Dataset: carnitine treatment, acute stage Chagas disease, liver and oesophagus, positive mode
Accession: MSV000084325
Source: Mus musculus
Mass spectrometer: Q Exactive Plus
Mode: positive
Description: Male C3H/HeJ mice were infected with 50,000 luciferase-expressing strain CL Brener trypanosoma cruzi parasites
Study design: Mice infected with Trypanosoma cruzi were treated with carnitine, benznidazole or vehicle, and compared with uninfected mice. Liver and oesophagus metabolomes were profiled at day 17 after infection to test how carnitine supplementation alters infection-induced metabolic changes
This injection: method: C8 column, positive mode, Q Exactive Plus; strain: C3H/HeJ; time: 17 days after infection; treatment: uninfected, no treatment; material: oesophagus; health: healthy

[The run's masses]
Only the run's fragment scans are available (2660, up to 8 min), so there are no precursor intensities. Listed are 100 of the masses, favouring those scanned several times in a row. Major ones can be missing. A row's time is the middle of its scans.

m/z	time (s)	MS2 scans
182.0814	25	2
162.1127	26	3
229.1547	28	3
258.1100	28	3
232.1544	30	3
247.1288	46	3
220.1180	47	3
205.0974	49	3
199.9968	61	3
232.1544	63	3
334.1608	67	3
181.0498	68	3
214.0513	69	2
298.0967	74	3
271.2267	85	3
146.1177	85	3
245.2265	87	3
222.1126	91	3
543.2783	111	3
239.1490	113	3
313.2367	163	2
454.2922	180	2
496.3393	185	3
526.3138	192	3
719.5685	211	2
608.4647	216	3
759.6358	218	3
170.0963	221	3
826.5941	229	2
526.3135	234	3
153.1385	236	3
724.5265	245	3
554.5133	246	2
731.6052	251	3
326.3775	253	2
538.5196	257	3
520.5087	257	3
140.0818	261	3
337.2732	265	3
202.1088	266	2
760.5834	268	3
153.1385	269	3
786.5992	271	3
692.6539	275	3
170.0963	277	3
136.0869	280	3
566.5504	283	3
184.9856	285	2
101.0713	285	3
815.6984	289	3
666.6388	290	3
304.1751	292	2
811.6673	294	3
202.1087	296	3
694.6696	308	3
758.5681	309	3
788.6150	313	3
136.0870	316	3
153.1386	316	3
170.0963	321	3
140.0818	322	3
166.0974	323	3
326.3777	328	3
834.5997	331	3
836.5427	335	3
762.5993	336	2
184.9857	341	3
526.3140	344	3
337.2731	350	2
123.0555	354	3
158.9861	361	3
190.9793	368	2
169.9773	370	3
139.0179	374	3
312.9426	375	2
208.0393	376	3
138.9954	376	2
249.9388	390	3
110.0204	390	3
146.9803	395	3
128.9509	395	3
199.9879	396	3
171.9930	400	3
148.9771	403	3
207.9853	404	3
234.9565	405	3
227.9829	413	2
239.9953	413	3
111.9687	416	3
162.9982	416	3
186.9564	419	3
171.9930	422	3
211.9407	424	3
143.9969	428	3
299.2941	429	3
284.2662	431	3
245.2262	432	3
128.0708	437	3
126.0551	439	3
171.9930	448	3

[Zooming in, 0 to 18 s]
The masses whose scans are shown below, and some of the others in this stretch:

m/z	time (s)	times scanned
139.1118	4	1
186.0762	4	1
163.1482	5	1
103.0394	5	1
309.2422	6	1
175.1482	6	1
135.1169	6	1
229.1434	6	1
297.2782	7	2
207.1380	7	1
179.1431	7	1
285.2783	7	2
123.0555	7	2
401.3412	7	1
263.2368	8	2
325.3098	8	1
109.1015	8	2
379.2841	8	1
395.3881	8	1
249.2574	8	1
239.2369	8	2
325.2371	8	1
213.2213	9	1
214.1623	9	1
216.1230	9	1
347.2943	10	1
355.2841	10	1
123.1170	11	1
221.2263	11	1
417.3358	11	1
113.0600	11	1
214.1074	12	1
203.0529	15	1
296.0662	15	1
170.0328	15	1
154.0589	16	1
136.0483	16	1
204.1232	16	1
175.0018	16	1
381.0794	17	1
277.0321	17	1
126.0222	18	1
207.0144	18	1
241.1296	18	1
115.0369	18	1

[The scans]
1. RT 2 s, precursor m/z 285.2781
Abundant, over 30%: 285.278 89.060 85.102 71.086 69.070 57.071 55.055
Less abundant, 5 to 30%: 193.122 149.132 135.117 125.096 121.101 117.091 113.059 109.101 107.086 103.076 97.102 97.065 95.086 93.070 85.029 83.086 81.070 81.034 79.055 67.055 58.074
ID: C18H36O2, [M+H]+: Methyl heptadecanoate or an isomer (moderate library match). CCCCCCCCCCCCCCCCC(=O)OC In shorthand, FA 17:0 methyl ester. The spectrum does not place double bonds or branches.
Peak assignments: m/z 285.278 C18H37O2+ precursor; m/z 103.076 C5H11O2+; m/z 95.086 C7H11+; m/z 83.086 C6H11+; m/z 81.070 C6H9+; m/z 71.086 C5H11+; m/z 69.070 C5H9+; m/z 67.055 C5H7+; m/z 57.071 C4H9+

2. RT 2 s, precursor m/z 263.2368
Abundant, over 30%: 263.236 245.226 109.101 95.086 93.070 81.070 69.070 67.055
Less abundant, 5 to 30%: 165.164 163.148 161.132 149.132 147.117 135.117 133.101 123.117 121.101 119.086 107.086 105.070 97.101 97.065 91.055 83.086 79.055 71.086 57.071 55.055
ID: Ion formula C18H31O+; adduct and structure open. Likely class: Fatty Acyls.
Peak assignments: m/z 263.236 C18H31O+ precursor; m/z 245.226 C18H29+; m/z 165.164 C12H21+; m/z 163.148 C12H19+; m/z 161.132 C12H17+; m/z 149.132 C11H17+; m/z 147.117 C11H15+; m/z 135.117 C10H15+; m/z 133.101 C10H13+; m/z 123.117 C9H15+; m/z 121.101 C9H13+; m/z 119.086 C9H11+; m/z 109.101 C8H13+; m/z 107.086 C8H11+; m/z 105.070 C8H9+; m/z 97.101 C7H13+; m/z 97.065 C6H9O+; m/z 95.086 C7H11+; m/z 93.070 C7H9+; m/z 91.055 C7H7+; m/z 83.086 C6H11+; m/z 81.070 C6H9+; m/z 79.055 C6H7+; m/z 71.086 C5H11+; m/z 69.070 C5H9+; m/z 67.055 C5H7+; m/z 57.071 C4H9+; m/z 55.055 C4H7+

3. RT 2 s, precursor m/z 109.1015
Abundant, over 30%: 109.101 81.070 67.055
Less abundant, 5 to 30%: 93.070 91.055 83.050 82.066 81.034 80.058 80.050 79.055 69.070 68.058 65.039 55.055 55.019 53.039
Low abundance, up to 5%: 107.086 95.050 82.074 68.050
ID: Ion formula C8H13+; adduct and structure open. May be an in-source fragment.
Peak assignments: m/z 109.101 C8H13+ precursor; m/z 93.070 C7H9+; m/z 81.070 C6H9+; m/z 79.055 C6H7+; m/z 69.070 C5H9+; m/z 67.055 C5H7+; m/z 65.039 C5H5+; m/z 55.055 C4H7+; m/z 53.039 C4H5+

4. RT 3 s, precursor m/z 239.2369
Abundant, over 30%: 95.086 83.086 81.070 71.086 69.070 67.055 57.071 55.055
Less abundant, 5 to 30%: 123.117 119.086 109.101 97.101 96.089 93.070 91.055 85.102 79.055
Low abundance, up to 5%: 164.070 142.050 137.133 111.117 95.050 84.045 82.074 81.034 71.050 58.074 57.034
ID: Ion formula C16H31O+; adduct and structure open.
Peak assignments: m/z 123.117 C9H15+; m/z 109.101 C8H13+; m/z 97.101 C7H13+; m/z 95.086 C7H11+; m/z 93.070 C7H9+; m/z 85.102 C6H13+; m/z 83.086 C6H11+; m/z 81.070 C6H9+; m/z 79.055 C6H7+; m/z 71.086 C5H11+; m/z 71.050 C4H7O+; m/z 69.070 C5H9+; m/z 67.055 C5H7+; m/z 57.071 C4H9+; m/z 57.034 C3H5O+; m/z 55.055 C4H7+

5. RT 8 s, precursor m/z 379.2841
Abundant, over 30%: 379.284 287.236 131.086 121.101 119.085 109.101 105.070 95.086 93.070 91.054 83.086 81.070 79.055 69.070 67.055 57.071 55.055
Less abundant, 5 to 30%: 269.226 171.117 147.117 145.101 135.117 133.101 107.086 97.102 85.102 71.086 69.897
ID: Ion formula C23H39O4+; adduct and structure open.
Peak assignments: m/z 379.284 C23H39O4+ precursor; m/z 171.117 C13H15+; m/z 147.117 C11H15+; m/z 145.101 C11H13+; m/z 135.117 C10H15+; m/z 133.101 C10H13+; m/z 131.086 C10H11+; m/z 121.101 C9H13+; m/z 119.085 C9H11+; m/z 109.101 C8H13+; m/z 107.086 C8H11+; m/z 105.070 C8H9+; m/z 97.102 C7H13+; m/z 95.086 C7H11+; m/z 93.070 C7H9+; m/z 91.054 C7H7+; m/z 85.102 C6H13+; m/z 83.086 C6H11+; m/z 81.070 C6H9+; m/z 79.055 C6H7+; m/z 71.086 C5H11+; m/z 69.070 C5H9+; m/z 67.055 C5H7+; m/z 57.071 C4H9+; m/z 55.055 C4H7+

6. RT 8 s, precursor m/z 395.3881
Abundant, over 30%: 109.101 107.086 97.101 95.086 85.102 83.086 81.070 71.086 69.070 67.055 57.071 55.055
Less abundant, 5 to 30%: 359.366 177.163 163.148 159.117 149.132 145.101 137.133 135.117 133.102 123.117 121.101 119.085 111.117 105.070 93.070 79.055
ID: Ion formula C26H51O2+; adduct and structure open.
Peak assignments: m/z 163.148 C12H19+; m/z 149.132 C11H17+; m/z 137.133 C10H17+; m/z 135.117 C10H15+; m/z 133.102 C10H13+; m/z 123.117 C9H15+; m/z 121.101 C9H13+; m/z 119.085 C9H11+; m/z 111.117 C8H15+; m/z 109.101 C8H13+; m/z 107.086 C8H11+; m/z 105.070 C8H9+; m/z 97.101 C7H13+; m/z 95.086 C7H11+; m/z 93.070 C7H9+; m/z 85.102 C6H13+; m/z 83.086 C6H11+; m/z 81.070 C6H9+; m/z 79.055 C6H7+; m/z 71.086 C5H11+; m/z 69.070 C5H9+; m/z 67.055 C5H7+; m/z 57.071 C4H9+; m/z 55.055 C4H7+

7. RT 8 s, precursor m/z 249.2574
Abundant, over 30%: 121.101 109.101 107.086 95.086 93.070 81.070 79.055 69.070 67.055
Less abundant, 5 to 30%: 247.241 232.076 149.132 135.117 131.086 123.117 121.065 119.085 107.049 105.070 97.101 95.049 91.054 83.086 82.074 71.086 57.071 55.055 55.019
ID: Comes out with scan 1, and together they fit one molecule, C18H36O2, as [M+H]+ there and [M+H-2H2O]+ here. So this ion is probably C18H33+.
Peak assignments: m/z 149.132 C11H17+; m/z 135.117 C10H15+; m/z 123.117 C9H15+; m/z 121.101 C9H13+; m/z 109.101 C8H13+; m/z 107.086 C8H11+; m/z 97.101 C7H13+; m/z 95.086 C7H11+; m/z 93.070 C7H9+; m/z 83.086 C6H11+; m/z 81.070 C6H9+; m/z 79.055 C6H7+; m/z 71.086 C5H11+; m/z 69.070 C5H9+; m/z 67.055 C5H7+; m/z 57.071 C4H9+; m/z 55.055 C4H7+

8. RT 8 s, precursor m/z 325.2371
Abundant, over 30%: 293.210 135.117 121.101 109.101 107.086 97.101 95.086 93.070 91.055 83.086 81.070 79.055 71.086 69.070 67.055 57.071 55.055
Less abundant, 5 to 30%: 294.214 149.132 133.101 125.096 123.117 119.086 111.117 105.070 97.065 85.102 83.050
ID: Ion formula C19H33O4+; adduct and structure open.
Peak assignments: m/z 149.132 C11H17+; m/z 135.117 C10H15+; m/z 133.101 C10H13+; m/z 125.096 C8H13O+; m/z 123.117 C9H15+; m/z 121.101 C9H13+; m/z 119.086 C9H11+; m/z 111.117 C8H15+; m/z 109.101 C8H13+; m/z 107.086 C8H11+; m/z 105.070 C8H9+; m/z 97.101 C7H13+; m/z 97.065 C6H9O+; m/z 95.086 C7H11+; m/z 93.070 C7H9+; m/z 91.055 C7H7+; m/z 85.102 C6H13+; m/z 83.086 C6H11+; m/z 83.050 C5H7O+; m/z 81.070 C6H9+; m/z 79.055 C6H7+; m/z 71.086 C5H11+; m/z 69.070 C5H9+; m/z 67.055 C5H7+; m/z 57.071 C4H9+; m/z 55.055 C4H7+

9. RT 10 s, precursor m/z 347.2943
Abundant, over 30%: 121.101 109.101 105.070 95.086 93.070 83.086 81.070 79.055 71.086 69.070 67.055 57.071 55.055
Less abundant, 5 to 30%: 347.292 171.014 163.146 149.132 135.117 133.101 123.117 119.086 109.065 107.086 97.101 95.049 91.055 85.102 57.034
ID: Ion formula C23H39O2+; adduct and structure open.
Peak assignments: m/z 347.292 C23H39O2+ precursor; m/z 149.132 C11H17+; m/z 135.117 C10H15+; m/z 133.101 C10H13+; m/z 123.117 C9H15+; m/z 121.101 C9H13+; m/z 119.086 C9H11+; m/z 109.101 C8H13+; m/z 109.065 C7H9O+; m/z 107.086 C8H11+; m/z 105.070 C8H9+; m/z 97.101 C7H13+; m/z 95.086 C7H11+; m/z 95.049 C6H7O+; m/z 93.070 C7H9+; m/z 91.055 C7H7+; m/z 85.102 C6H13+; m/z 83.086 C6H11+; m/z 81.070 C6H9+; m/z 79.055 C6H7+; m/z 71.086 C5H11+; m/z 69.070 C5H9+; m/z 67.055 C5H7+; m/z 57.071 C4H9+; m/z 57.034 C3H5O+; m/z 55.055 C4H7+

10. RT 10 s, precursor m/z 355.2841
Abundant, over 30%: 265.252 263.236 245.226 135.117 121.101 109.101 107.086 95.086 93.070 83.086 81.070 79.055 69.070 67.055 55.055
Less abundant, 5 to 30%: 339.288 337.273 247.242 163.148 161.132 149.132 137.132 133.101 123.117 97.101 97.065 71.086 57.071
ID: C21H39O4+; most likely C21H38O4 as [M+H]+. No structure assigned.
Peak assignments: m/z 337.273 C21H37O3+; m/z 265.252 C18H33O+; m/z 247.242 C18H31+; m/z 245.226 C18H29+; m/z 163.148 C12H19+; m/z 161.132 C12H17+; m/z 149.132 C11H17+; m/z 137.132 C10H17+; m/z 135.117 C10H15+; m/z 133.101 C10H13+; m/z 123.117 C9H15+; m/z 121.101 C9H13+; m/z 109.101 C8H13+; m/z 107.086 C8H11+; m/z 97.101 C7H13+; m/z 97.065 C6H9O+; m/z 95.086 C7H11+; m/z 93.070 C7H9+; m/z 83.086 C6H11+; m/z 81.070 C6H9+; m/z 79.055 C6H7+; m/z 71.086 C5H11+; m/z 69.070 C5H9+; m/z 67.055 C5H7+; m/z 57.071 C4H9+; m/z 55.055 C4H7+

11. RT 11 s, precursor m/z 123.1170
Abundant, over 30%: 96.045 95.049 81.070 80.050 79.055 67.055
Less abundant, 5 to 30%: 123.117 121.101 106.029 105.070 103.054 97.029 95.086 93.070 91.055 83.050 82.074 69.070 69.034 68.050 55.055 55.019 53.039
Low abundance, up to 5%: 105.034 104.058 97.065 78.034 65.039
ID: Ion formula C9H15+; adduct and structure open.
Peak assignments: m/z 123.117 C9H15+ precursor; m/z 95.086 C7H11+; m/z 93.070 C7H9+; m/z 81.070 C6H9+; m/z 79.055 C6H7+; m/z 69.070 C5H9+; m/z 67.055 C5H7+; m/z 55.055 C4H7+; m/z 53.039 C4H5+

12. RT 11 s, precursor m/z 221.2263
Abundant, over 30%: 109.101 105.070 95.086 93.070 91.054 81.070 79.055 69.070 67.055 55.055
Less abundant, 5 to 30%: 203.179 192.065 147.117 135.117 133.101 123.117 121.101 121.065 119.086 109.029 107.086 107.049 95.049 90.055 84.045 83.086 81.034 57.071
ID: Ion formula C16H29+; adduct and structure open.
Peak assignments: m/z 135.117 C10H15+; m/z 123.117 C9H15+; m/z 121.101 C9H13+; m/z 109.101 C8H13+; m/z 107.086 C8H11+; m/z 95.086 C7H11+; m/z 93.070 C7H9+; m/z 83.086 C6H11+; m/z 81.070 C6H9+; m/z 79.055 C6H7+; m/z 69.070 C5H9+; m/z 67.055 C5H7+; m/z 57.071 C4H9+; m/z 55.055 C4H7+

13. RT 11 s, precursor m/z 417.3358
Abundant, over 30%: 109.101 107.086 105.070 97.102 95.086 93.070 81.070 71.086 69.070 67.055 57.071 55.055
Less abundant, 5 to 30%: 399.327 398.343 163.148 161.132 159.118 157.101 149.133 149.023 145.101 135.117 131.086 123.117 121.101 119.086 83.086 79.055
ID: Ion formula C27H45O3+; adduct and structure open.
Peak assignments: m/z 399.327 C27H43O2+; m/z 163.148 C12H19+; m/z 159.118 C12H15+; m/z 157.101 C12H13+; m/z 149.133 C11H17+; m/z 149.023 C8H5O3+; m/z 145.101 C11H13+; m/z 135.117 C10H15+; m/z 131.086 C10H11+; m/z 123.117 C9H15+; m/z 121.101 C9H13+; m/z 119.086 C9H11+; m/z 109.101 C8H13+; m/z 107.086 C8H11+; m/z 105.070 C8H9+; m/z 97.102 C7H13+; m/z 95.086 C7H11+; m/z 93.070 C7H9+; m/z 83.086 C6H11+; m/z 81.070 C6H9+; m/z 79.055 C6H7+; m/z 71.086 C5H11+; m/z 69.070 C5H9+; m/z 67.055 C5H7+; m/z 57.071 C4H9+; m/z 55.055 C4H7+

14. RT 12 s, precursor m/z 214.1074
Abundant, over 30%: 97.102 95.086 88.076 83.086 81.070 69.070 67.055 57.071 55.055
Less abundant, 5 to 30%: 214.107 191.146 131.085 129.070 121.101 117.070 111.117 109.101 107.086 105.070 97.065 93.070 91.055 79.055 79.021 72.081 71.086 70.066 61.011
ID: Ion formula C10H16NO4+; adduct and structure open.
Peak assignments: m/z 121.101 C9H13+; m/z 117.070 C9H9+; m/z 111.117 C8H15+; m/z 109.101 C8H13+; m/z 107.086 C8H11+; m/z 105.070 C8H9+; m/z 97.102 C7H13+; m/z 97.065 C6H9O+; m/z 95.086 C7H11+; m/z 93.070 C7H9+; m/z 91.055 C7H7+; m/z 83.086 C6H11+; m/z 81.070 C6H9+; m/z 79.055 C6H7+; m/z 71.086 C5H11+; m/z 69.070 C5H9+; m/z 67.055 C5H7+; m/z 57.071 C4H9+; m/z 55.055 C4H7+

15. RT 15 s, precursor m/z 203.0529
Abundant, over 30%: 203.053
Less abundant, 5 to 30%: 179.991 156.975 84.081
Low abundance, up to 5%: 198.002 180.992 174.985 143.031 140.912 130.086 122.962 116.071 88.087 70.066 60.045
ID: Losses from the precursor: C2H4O2 to 143.031. By mass alone: 60.045 C2H6NO+.

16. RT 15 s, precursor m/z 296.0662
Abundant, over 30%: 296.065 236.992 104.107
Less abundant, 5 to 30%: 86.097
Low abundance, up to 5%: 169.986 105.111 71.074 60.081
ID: [M+K]+ of C8H20NO6P: Glycero-3-phosphocholine, C[N+](C)(C)CCOP(=O)([O-])OCC(O)CO.
Possible structures for C8H20NO6P [M+K]+ (probability): Glycero-3-phosphocholine, C[N+](C)(C)CCOP(=O)([O-])OCC(O)CO: 95%; something else: 5%
Peak assignments: m/z 296.065 C8H20KNO6P+ precursor; m/z 236.992 C5H11KO6P+; m/z 104.107 C5H14NO+ choline; m/z 86.097 C5H12N+

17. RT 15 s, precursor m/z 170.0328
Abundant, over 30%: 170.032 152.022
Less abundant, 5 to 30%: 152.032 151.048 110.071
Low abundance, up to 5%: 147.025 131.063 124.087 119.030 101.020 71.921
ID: Tentatively Creatine, CN(CC(=O)O)C(=N)N (C4H9N3O2, [M+K]+). This ion alone may not settle the call.
Peak assignments: m/z 170.032 C4H9KN3O2+ precursor; m/z 152.022 C4H7KN3O+

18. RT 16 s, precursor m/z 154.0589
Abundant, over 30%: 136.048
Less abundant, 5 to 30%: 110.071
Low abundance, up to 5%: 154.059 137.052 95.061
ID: Comes out with scan 17, and together they fit one molecule, C4H9N3O2, as [M+K]+ there and [M+Na]+ here. Tentatively Creatine, CN(CC(=O)O)C(=N)N (C4H9N3O2, [M+Na]+). This ion alone may not settle the call.
Peak assignments: m/z 154.059 C4H9N3NaO2+ precursor; m/z 136.048 C4H7N3NaO+

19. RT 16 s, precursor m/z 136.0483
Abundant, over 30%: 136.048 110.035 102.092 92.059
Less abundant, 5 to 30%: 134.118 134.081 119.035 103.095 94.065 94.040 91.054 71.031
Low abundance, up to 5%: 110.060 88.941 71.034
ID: Tentative composition C4H7N3NaO+. This ion alone may not settle the call.

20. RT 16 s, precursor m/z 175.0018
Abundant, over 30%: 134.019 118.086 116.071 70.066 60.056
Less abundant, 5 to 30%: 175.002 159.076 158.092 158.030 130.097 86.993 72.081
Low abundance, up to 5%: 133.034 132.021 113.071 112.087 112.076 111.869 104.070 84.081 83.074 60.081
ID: Tentative composition C5H4KN4O+. This ion alone may not settle the call. Much of the strong signal is not assigned to this ion.

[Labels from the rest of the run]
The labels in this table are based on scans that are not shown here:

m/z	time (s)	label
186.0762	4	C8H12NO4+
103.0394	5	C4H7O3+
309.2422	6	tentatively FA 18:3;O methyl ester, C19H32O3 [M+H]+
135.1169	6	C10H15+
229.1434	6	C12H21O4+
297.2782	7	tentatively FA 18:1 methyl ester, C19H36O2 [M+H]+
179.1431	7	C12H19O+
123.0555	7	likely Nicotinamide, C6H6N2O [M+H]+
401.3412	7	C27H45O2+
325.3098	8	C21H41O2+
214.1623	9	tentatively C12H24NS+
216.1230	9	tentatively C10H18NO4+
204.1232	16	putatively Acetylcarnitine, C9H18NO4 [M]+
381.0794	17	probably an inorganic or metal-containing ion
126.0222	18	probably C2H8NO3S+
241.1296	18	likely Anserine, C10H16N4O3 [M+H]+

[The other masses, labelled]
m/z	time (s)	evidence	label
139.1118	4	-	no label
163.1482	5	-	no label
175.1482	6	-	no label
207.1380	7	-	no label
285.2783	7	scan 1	tentatively Methyl heptadecanoate or an isomer, C18H36O2 [M+H]+, often an added standard
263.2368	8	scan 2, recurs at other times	C18H31O+ (perhaps background, or a peak's tail)
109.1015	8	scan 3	C8H13+
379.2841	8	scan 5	C23H39O4+
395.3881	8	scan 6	C26H51O2+
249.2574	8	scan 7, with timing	probably [M+H-2H2O]+ of the molecule that gives 285.2783 (tentatively Methyl heptadecanoate or an isomer), often an added standard
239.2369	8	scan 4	C16H31O+
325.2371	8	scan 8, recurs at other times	C19H33O4+ (perhaps background, or a peak's tail)
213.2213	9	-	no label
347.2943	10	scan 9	C23H39O2+
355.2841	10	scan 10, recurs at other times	probably C21H38O4 [M+H]+ (perhaps background, or a peak's tail)
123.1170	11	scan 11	C9H15+
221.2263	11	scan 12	C16H29+
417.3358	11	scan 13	C27H45O3+
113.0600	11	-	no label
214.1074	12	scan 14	C10H16NO4+
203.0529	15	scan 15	no label
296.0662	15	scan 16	Glycero-3-phosphocholine, C8H20NO6P [M+K]+
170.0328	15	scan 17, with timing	probably [M+K]+ of the molecule that gives 154.0589 (tentatively Creatine)
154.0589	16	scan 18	tentatively Creatine, C4H9N3O2 [M+Na]+
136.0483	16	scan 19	tentatively C4H7N3NaO+
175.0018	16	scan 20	tentatively C5H4KN4O+ (the spectrum may be mixed)
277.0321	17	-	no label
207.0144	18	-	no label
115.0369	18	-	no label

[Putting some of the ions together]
- At 7 s, 2 masses probably come from one molecule, tentatively Methyl heptadecanoate or an isomer (C18H36O2), often an added standard: 285.2783 [M+H]+ and 249.2574 [M+H-2H2O]+.
- At 16 s, 2 masses probably come from one molecule, tentatively Creatine (C4H9N3O2): 154.0589 [M+Na]+ and 170.0328 [M+K]+.